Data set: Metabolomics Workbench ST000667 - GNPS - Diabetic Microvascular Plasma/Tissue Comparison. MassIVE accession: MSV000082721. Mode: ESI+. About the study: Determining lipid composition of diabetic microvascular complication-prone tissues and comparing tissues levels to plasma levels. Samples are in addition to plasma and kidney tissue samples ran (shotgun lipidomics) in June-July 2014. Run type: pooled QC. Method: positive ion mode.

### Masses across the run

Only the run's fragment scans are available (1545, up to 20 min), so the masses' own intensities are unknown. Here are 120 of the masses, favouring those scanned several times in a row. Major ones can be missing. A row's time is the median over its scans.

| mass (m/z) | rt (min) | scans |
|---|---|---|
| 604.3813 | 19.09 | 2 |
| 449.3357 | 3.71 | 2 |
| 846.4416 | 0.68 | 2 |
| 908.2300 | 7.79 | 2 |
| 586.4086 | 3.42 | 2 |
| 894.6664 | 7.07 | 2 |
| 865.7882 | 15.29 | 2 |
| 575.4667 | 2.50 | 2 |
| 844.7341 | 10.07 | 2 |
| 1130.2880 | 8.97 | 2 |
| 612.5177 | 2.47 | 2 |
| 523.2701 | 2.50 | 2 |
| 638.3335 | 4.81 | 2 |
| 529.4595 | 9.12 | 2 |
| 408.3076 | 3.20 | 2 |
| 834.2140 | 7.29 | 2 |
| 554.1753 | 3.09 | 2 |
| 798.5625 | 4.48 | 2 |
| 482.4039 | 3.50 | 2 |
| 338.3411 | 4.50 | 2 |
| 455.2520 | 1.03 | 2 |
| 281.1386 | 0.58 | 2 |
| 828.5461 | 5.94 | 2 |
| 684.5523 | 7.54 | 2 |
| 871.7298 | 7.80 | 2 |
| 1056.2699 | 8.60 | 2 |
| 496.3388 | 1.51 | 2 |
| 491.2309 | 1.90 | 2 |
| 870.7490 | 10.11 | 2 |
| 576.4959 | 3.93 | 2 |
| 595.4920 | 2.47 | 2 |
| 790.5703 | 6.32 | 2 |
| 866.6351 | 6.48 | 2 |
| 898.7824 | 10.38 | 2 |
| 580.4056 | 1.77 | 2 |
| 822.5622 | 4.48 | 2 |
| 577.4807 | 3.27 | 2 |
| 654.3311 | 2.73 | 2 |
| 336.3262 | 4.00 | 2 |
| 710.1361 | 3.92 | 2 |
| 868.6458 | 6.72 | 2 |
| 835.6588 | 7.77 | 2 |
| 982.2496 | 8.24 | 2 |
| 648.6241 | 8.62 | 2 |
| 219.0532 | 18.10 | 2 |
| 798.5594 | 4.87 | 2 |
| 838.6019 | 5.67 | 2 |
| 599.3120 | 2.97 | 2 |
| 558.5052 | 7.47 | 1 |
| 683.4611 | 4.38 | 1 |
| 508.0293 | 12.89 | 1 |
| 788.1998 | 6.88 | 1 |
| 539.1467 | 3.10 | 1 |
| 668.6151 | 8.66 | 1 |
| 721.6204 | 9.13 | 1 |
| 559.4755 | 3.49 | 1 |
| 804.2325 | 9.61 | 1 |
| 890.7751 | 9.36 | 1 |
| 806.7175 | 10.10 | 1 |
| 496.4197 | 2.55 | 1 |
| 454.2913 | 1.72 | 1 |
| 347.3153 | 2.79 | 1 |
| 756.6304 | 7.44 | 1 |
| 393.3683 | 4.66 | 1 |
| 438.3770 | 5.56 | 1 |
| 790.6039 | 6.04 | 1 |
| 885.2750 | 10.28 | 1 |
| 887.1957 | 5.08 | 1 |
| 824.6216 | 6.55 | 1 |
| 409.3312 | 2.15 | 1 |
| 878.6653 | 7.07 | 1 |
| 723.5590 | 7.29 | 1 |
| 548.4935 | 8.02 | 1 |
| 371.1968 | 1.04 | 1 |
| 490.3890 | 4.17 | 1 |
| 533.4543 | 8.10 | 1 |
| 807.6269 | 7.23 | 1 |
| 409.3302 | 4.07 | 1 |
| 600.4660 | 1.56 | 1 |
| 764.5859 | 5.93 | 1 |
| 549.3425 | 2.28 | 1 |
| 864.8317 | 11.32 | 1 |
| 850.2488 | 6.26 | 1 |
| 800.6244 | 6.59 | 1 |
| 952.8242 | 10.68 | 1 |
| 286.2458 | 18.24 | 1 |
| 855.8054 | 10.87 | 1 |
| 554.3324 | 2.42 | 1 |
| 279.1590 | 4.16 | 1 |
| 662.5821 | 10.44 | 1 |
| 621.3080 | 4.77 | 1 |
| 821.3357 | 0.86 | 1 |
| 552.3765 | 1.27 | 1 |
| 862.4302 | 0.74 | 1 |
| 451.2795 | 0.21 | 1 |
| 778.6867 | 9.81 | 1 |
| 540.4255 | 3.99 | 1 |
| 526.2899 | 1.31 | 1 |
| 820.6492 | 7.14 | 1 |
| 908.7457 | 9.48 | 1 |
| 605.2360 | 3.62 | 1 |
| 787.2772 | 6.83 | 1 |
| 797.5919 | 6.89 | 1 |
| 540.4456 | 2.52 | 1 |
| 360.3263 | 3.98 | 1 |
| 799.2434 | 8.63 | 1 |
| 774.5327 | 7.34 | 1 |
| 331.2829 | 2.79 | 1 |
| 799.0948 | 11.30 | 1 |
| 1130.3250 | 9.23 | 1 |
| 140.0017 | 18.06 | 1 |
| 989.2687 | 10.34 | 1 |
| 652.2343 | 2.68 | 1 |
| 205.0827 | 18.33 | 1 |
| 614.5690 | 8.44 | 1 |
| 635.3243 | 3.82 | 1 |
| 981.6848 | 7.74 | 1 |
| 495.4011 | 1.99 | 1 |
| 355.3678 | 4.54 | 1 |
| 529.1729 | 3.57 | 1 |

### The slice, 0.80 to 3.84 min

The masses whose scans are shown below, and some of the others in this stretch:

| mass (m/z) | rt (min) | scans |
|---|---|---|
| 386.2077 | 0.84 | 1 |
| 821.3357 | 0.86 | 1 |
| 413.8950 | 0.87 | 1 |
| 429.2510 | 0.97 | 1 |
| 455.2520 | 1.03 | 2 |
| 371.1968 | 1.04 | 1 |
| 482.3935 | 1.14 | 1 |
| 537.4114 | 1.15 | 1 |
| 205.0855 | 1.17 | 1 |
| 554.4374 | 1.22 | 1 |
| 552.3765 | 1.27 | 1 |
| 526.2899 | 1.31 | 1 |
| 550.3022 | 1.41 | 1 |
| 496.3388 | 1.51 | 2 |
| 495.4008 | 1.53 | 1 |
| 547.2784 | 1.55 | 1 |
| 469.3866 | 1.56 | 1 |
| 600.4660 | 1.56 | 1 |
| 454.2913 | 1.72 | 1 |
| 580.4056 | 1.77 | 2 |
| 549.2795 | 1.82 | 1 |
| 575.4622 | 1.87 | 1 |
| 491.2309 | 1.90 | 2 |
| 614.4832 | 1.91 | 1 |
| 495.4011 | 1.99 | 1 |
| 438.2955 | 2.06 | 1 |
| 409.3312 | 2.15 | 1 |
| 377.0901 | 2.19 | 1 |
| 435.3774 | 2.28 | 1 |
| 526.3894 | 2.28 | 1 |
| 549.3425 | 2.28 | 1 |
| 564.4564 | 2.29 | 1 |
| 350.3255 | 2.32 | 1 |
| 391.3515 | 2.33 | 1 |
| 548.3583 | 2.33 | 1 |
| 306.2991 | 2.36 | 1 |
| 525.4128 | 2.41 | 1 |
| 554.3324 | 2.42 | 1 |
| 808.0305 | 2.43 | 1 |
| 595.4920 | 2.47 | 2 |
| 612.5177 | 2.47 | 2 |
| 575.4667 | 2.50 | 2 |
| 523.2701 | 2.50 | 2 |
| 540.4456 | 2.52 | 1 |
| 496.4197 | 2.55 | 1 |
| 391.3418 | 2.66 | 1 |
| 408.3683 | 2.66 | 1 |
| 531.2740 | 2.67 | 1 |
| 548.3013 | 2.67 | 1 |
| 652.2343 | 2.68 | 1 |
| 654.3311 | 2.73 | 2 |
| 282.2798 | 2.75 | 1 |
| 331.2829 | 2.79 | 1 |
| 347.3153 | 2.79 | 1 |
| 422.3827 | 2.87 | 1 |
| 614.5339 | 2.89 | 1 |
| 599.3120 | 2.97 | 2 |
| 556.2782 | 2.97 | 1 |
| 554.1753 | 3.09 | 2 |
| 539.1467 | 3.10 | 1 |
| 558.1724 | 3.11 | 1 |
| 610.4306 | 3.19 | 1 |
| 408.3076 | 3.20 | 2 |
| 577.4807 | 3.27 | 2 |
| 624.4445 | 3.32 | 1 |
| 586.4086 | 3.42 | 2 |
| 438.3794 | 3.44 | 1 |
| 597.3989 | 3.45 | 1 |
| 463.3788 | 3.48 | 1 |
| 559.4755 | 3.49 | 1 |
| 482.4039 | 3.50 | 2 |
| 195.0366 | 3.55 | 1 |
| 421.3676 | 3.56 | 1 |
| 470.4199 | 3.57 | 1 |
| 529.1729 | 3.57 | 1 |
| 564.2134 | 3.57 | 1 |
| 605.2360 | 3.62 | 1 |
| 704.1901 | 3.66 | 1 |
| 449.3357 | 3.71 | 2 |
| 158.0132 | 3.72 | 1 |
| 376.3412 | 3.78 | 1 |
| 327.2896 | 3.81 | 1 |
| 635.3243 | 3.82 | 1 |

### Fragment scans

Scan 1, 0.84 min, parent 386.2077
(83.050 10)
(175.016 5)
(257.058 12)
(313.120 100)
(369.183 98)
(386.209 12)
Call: Best ion formula, uncertain: C19H33NO5P+.
Peak formulas, by exact mass: m/z 83.050 C5H7O+; m/z 175.016 C6H8O4P+; m/z 257.058 C11H14O5P+; m/z 313.120 C15H22O5P+ loss of C4H11N; m/z 369.183 C19H30O5P+ loss of NH3; m/z 386.209 C19H33NO5P+ (precursor)

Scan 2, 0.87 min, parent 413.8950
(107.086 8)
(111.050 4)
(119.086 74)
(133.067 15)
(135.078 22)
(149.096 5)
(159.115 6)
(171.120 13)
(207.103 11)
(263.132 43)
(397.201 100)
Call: Fragments with one fitting formula: 119.086 C9H11+, 107.086 C8H11+. Formula: undetermined. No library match.

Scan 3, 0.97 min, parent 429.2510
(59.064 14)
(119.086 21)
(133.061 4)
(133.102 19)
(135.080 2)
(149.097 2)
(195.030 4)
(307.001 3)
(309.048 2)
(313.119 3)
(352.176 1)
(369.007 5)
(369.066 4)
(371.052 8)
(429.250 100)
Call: Fragments with one fitting formula: 133.102 C10H13+, 119.086 C9H11+. Formula: undetermined. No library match.

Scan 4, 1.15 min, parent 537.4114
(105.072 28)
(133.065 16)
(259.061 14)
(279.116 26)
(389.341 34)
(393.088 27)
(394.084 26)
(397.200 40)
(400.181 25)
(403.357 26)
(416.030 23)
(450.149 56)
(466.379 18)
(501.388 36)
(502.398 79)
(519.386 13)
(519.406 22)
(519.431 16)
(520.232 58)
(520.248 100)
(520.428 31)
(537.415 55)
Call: Precursor loses H2O to 519.406. Formula: undetermined. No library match.

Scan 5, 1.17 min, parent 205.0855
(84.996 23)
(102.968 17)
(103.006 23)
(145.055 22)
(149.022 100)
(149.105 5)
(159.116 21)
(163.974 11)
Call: The ion is C12H13O3+. A better scan would help confirm this. Some main peaks are unassigned, so the spectrum may be mixed.

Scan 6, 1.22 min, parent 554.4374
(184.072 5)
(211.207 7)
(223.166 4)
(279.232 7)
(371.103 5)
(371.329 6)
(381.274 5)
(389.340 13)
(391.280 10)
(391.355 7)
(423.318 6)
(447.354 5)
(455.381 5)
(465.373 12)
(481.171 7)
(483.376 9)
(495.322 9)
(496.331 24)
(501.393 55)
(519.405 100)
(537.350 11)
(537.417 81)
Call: Best ion formula, uncertain: C32H60NO6+.
Ranked candidates for C32H56O6 [M+NH4]+: 2,3-bis(2-oxotetradecyl)but-2-enedioic acid, CCCCCCCCCCCCC(=O)CC(C(=O)O)=C(CC(=O)CCCCCCCCCCCC)C(=O)O: 6%; CCCCCCC1CC(C2CCC(C(=O)O)C(O)C2)C(CCCCCC)CC1C1CCC(C(=O)O)C(O)C1: 4%; none of these: 90%
Peak formulas, by exact mass: m/z 211.207 C14H27O+; m/z 279.232 C18H31O2+; m/z 389.340 C26H45O2+; m/z 465.373 C32H49O2+; m/z 501.393 C32H53O4+ loss of 2 H2O + NH3; m/z 519.405 C32H55O5+ loss of H2O + NH3; m/z 537.417 C32H57O6+ loss of NH3

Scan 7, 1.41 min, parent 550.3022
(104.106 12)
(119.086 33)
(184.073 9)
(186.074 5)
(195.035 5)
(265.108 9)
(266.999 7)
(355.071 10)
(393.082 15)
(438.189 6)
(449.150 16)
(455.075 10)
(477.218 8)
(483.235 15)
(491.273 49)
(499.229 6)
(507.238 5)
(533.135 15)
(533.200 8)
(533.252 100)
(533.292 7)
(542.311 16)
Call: Fragments with one fitting formula: 119.086 C9H11+, 104.106 C5H14NO+. Formula: undetermined. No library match.

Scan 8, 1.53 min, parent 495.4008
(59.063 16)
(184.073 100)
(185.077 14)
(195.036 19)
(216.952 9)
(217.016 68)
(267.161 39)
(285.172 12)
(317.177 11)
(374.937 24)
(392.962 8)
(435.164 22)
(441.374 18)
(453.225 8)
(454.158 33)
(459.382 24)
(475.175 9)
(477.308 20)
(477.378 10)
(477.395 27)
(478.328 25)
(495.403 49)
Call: Precursor loses H2O to 477.395, 2 H2O to 459.382, 3 H2O to 441.374. Formula: undetermined. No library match.

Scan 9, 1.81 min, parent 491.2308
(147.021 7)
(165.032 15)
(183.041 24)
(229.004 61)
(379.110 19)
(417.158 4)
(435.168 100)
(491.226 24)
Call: Best ion formula, uncertain: C23H41O7P2+. Class: Benzene and substituted derivatives.
Peak formulas, by exact mass: m/z 147.021 C5H8O3P+; m/z 165.032 C5H10O4P+; m/z 229.004 C5H11O6P2+; m/z 379.110 C15H25O7P2+; m/z 417.158 C19H31O6P2+ loss of C4H10O; m/z 435.168 C19H33O7P2+ loss of C4H8

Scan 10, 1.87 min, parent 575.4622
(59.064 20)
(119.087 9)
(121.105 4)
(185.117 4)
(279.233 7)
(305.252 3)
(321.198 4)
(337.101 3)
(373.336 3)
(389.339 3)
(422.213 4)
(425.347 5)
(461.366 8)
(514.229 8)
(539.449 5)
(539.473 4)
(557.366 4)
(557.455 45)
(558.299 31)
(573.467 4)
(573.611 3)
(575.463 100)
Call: Precursor loses H2O to 557.455. Fragments with one fitting formula: 119.087 C9H11+. Formula: undetermined. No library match.

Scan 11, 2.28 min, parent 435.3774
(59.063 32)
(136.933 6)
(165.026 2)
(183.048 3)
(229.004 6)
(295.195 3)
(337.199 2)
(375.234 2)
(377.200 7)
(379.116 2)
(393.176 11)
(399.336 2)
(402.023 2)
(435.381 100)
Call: The ion is C23H51N2O5+. This ion alone may not settle the call.

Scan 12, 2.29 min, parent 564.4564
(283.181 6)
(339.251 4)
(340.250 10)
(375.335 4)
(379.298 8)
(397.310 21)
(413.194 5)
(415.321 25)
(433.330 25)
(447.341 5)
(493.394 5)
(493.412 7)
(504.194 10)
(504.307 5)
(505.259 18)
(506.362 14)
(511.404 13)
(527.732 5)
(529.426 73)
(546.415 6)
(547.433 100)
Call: Precursor loses NH3 to 547.433, H2O + NH3 to 529.426. Formula: undetermined. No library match.

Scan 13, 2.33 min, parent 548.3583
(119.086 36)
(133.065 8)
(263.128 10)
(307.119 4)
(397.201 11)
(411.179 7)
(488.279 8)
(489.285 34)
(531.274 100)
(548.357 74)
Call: Best ion formula, uncertain: C26H54NNaO7P+. What was isolated is the M+2 isotope of that ion.

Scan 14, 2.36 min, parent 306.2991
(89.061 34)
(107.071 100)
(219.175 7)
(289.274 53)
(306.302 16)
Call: Precursor loses NH3 to 289.274. Fragments with one fitting formula: 107.071 C4H11O3+. Formula: undetermined. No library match.

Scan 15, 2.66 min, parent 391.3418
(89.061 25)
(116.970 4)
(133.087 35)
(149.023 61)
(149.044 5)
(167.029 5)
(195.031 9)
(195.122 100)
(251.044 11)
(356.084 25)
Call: Likely formula C22H46O5 ([M+H]+, ion C22H47O5+). Class: Organooxygen compounds.
Ranked candidates for C22H46O5 [M+H]+: 2-[2-[2-(2-tetradecoxyethoxy)ethoxy]ethoxy]ethanol, CCCCCCCCCCCCCCOCCOCCOCCOCCO: 38%; CCCCCCCCCCCCC(C)OCCOCCOCCOCCO (in silico): 3%; none of these: 59%
Peak formulas, by exact mass: m/z 195.122 C8H19O5+

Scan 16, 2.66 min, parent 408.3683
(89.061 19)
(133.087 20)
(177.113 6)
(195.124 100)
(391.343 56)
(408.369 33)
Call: Appears at about the same time as scan 15, and together they fit one molecule, C22H46O5, as [M+H]+ there and [M+NH4]+ here. [M+NH4]+ of C22H46O5; a weak lead is 2-[2-[2-(2-tetradecoxyethoxy)ethoxy]ethoxy]ethanol, CCCCCCCCCCCCCCOCCOCCOCCOCCO or something close to it. Class: Organooxygen compounds.
Peak formulas, by exact mass: m/z 195.124 C8H19O5+; m/z 391.343 C22H47O5+ loss of NH3; m/z 408.369 C22H50NO5+ (precursor)

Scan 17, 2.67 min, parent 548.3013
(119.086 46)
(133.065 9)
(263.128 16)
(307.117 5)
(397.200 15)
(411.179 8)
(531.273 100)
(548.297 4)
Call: Best ion formula, uncertain: C33H42NO6+.
Peak formulas, by exact mass: m/z 119.086 C9H11+; m/z 133.065 C9H9O+; m/z 263.128 C15H19O4+; m/z 307.117 C16H19O6+; m/z 397.200 C24H29O5+; m/z 531.273 C33H39O6+ loss of NH3; m/z 548.297 C33H42NO6+ (precursor)

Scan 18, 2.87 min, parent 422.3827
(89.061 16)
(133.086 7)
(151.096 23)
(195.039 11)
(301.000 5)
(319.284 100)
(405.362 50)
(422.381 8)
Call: Likely formula C23H48O5 ([M+NH4]+, ion C23H52NO5+). Class: Organooxygen compounds.
Peak formulas, by exact mass: m/z 319.284 C18H39O4+; m/z 405.362 C23H49O5+ loss of NH3; m/z 422.381 C23H52NO5+ (precursor)

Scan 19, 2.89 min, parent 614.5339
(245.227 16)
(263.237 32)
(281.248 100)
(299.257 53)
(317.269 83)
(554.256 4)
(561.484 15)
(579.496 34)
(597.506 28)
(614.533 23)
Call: The ion is C36H72NO6+.
Peak formulas, by exact mass: m/z 245.227 C18H29+; m/z 263.237 C18H31O+; m/z 281.248 C18H33O2+; m/z 317.269 C18H37O4+; m/z 614.533 C36H72NO6+ (precursor)

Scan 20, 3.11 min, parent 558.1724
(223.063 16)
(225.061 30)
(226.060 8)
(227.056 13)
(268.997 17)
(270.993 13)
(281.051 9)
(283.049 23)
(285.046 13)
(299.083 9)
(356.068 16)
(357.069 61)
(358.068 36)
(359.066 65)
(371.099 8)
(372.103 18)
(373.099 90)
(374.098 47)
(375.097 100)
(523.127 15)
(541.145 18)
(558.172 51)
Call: Tentative formulas, best first: C23H32N3O11S+ 0.21. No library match.

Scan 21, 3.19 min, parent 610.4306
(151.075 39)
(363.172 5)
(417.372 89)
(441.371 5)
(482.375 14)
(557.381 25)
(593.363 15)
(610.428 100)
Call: Tentative formulas, best first: C31H66NO6P2+ 0.09. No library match.

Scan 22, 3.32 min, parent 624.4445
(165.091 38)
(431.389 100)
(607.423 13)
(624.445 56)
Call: Likely formula C35H58O8 ([M+NH4]+, ion C35H62NO8+). Class: Prenol lipids.
Ranked candidates for C35H58O8 [M+NH4]+: Cc1c(C)c2c(c(C)c1OC1OC(C(=O)O)C(O)C(O)C1O)CCC(C)(CCCC(C)CCCC(C)CCCC(C)C)O2 (in silico): 23%; none of these: 77%
Peak formulas, by exact mass: m/z 165.091 C10H13O2+; m/z 431.389 C29H51O2+; m/z 607.423 C35H59O8+ loss of NH3; m/z 624.445 C35H62NO8+ (precursor)

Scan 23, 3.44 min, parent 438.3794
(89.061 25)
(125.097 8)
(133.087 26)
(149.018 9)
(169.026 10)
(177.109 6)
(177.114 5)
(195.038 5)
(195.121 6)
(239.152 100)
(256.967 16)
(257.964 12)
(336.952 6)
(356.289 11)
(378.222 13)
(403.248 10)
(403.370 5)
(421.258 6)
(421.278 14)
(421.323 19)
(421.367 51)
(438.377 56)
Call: Best ion formula, uncertain: C23H52NO6+. A better scan would help confirm this.

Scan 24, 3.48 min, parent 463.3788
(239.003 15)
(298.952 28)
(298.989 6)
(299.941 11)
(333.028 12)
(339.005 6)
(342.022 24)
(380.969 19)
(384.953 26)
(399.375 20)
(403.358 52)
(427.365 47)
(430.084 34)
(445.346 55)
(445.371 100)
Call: Best ion formula, uncertain: C29H51O4+. A better scan would help confirm this.

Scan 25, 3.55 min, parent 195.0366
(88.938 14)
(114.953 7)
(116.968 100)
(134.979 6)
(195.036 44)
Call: Likely inorganic or metal-containing ion.

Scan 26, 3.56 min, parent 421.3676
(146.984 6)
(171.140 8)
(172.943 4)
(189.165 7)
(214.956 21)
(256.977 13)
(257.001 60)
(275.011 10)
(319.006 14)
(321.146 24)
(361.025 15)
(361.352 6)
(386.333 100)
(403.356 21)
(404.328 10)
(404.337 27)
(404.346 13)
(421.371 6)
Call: Precursor loses NH3 to 404.346, H2O + NH3 to 386.333. Formula: undetermined. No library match.

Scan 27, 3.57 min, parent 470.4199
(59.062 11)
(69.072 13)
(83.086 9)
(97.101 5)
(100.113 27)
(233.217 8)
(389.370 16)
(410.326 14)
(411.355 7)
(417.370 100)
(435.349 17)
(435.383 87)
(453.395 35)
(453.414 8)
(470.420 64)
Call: Best ion formula, uncertain: C28H56NO4+. A better scan would help confirm this.

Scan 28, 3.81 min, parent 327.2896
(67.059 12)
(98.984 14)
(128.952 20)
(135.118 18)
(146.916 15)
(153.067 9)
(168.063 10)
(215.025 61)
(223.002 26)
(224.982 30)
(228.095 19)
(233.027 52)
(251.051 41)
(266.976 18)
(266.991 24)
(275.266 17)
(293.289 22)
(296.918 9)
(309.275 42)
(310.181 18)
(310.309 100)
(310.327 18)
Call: Formula: undetermined. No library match.

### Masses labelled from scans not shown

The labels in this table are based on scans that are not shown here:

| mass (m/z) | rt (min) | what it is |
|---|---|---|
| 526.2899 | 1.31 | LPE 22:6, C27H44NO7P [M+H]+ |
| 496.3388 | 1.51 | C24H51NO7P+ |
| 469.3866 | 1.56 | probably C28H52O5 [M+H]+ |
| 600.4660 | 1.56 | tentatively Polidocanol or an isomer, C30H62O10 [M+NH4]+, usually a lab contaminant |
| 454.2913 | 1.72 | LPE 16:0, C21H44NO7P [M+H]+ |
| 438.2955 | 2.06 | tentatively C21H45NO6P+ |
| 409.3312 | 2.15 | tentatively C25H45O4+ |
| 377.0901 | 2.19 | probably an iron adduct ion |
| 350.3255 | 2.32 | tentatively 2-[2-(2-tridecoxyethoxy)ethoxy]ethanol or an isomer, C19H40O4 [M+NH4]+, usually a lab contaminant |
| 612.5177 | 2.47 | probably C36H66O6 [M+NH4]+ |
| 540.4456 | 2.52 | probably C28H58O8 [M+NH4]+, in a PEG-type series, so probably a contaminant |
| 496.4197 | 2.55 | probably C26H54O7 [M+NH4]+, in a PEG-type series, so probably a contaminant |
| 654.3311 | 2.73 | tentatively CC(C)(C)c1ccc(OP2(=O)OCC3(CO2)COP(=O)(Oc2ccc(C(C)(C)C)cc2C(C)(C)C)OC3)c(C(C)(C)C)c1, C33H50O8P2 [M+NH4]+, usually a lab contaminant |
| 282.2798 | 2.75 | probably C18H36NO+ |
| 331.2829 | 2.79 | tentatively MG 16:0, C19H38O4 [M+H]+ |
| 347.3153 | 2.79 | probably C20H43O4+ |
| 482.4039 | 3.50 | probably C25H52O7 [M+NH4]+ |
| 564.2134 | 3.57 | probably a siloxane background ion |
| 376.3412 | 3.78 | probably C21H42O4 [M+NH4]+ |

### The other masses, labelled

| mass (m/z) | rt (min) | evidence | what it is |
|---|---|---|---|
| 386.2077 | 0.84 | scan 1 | tentatively C19H33NO5P+ |
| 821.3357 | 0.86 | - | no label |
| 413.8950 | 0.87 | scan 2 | no label |
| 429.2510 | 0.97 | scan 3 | no label |
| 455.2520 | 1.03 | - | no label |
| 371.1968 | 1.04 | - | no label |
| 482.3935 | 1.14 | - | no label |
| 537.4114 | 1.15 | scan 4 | no label |
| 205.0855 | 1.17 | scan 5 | probably C12H13O3+ (the spectrum may be mixed) |
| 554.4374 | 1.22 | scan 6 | tentatively C32H60NO6+ |
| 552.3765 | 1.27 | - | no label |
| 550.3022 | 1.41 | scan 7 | no label |
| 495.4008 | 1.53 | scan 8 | no label |
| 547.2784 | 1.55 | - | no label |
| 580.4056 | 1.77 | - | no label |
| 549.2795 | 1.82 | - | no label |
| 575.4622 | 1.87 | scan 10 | no label |
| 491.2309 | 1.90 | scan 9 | tentatively C23H41O7P2+ |
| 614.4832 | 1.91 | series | probably a PEG-type polymer or detergent, in a series with steps of C2H4O |
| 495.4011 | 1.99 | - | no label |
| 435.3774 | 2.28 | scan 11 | probably C23H51N2O5+ |
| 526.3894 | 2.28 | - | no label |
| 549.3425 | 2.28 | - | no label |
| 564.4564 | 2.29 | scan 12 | no label |
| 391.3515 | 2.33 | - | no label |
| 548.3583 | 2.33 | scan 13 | perhaps an isotope peak of C26H54NNaO7P+ |
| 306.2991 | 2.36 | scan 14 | no label |
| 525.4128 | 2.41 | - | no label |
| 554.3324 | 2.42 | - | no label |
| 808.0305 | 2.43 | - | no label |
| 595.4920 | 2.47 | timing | probably [M+H]+ of the molecule that gives 612.5177 (C36H66O6) |
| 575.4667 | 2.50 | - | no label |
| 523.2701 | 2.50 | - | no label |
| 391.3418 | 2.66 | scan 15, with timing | probably [M+H]+ of the molecule that gives 408.3683 (C22H46O5), usually a lab contaminant |
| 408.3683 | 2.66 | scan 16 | tentatively 2-[2-[2-(2-tetradecoxyethoxy)ethoxy]ethoxy]ethanol or an isomer, C22H46O5 [M+NH4]+, usually a lab contaminant |
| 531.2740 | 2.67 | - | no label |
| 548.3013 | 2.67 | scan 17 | tentatively C33H42NO6+ |
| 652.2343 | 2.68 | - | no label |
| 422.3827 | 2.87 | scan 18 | probably C23H48O5 [M+NH4]+ |
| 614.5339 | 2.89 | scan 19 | C36H72NO6+ |
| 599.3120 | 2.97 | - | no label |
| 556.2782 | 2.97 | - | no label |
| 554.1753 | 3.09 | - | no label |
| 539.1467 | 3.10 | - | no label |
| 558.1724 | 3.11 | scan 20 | no label |
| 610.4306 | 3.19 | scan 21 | no label |
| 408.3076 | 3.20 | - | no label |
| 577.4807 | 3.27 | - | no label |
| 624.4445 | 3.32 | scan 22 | probably C35H58O8 [M+NH4]+ |
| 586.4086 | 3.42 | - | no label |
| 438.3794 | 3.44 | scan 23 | tentatively C23H52NO6+ |
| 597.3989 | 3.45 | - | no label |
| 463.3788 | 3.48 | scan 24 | tentatively C29H51O4+ |
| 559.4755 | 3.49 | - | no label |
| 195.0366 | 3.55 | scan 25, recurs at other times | probably an inorganic or metal-containing ion (perhaps background, or a peak's tail) |
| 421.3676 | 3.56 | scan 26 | no label |
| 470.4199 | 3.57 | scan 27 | tentatively C28H56NO4+ |
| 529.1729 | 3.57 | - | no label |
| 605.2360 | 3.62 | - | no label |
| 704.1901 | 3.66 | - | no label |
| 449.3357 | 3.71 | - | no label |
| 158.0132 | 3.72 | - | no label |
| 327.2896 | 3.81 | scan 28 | no label |
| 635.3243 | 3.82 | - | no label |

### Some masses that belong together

- At 2.47 min, 2 masses probably come from one molecule, C36H66O6: 612.5177 [M+NH4]+ and 595.4920 [M+H]+.
- At 2.66 min, 2 masses probably come from one molecule, tentatively 2-[2-[2-(2-tetradecoxyethoxy)ethoxy]ethoxy]ethanol or an isomer (C22H46O5), usually a lab contaminant: 408.3683 [M+NH4]+ and 391.3418 [M+H]+.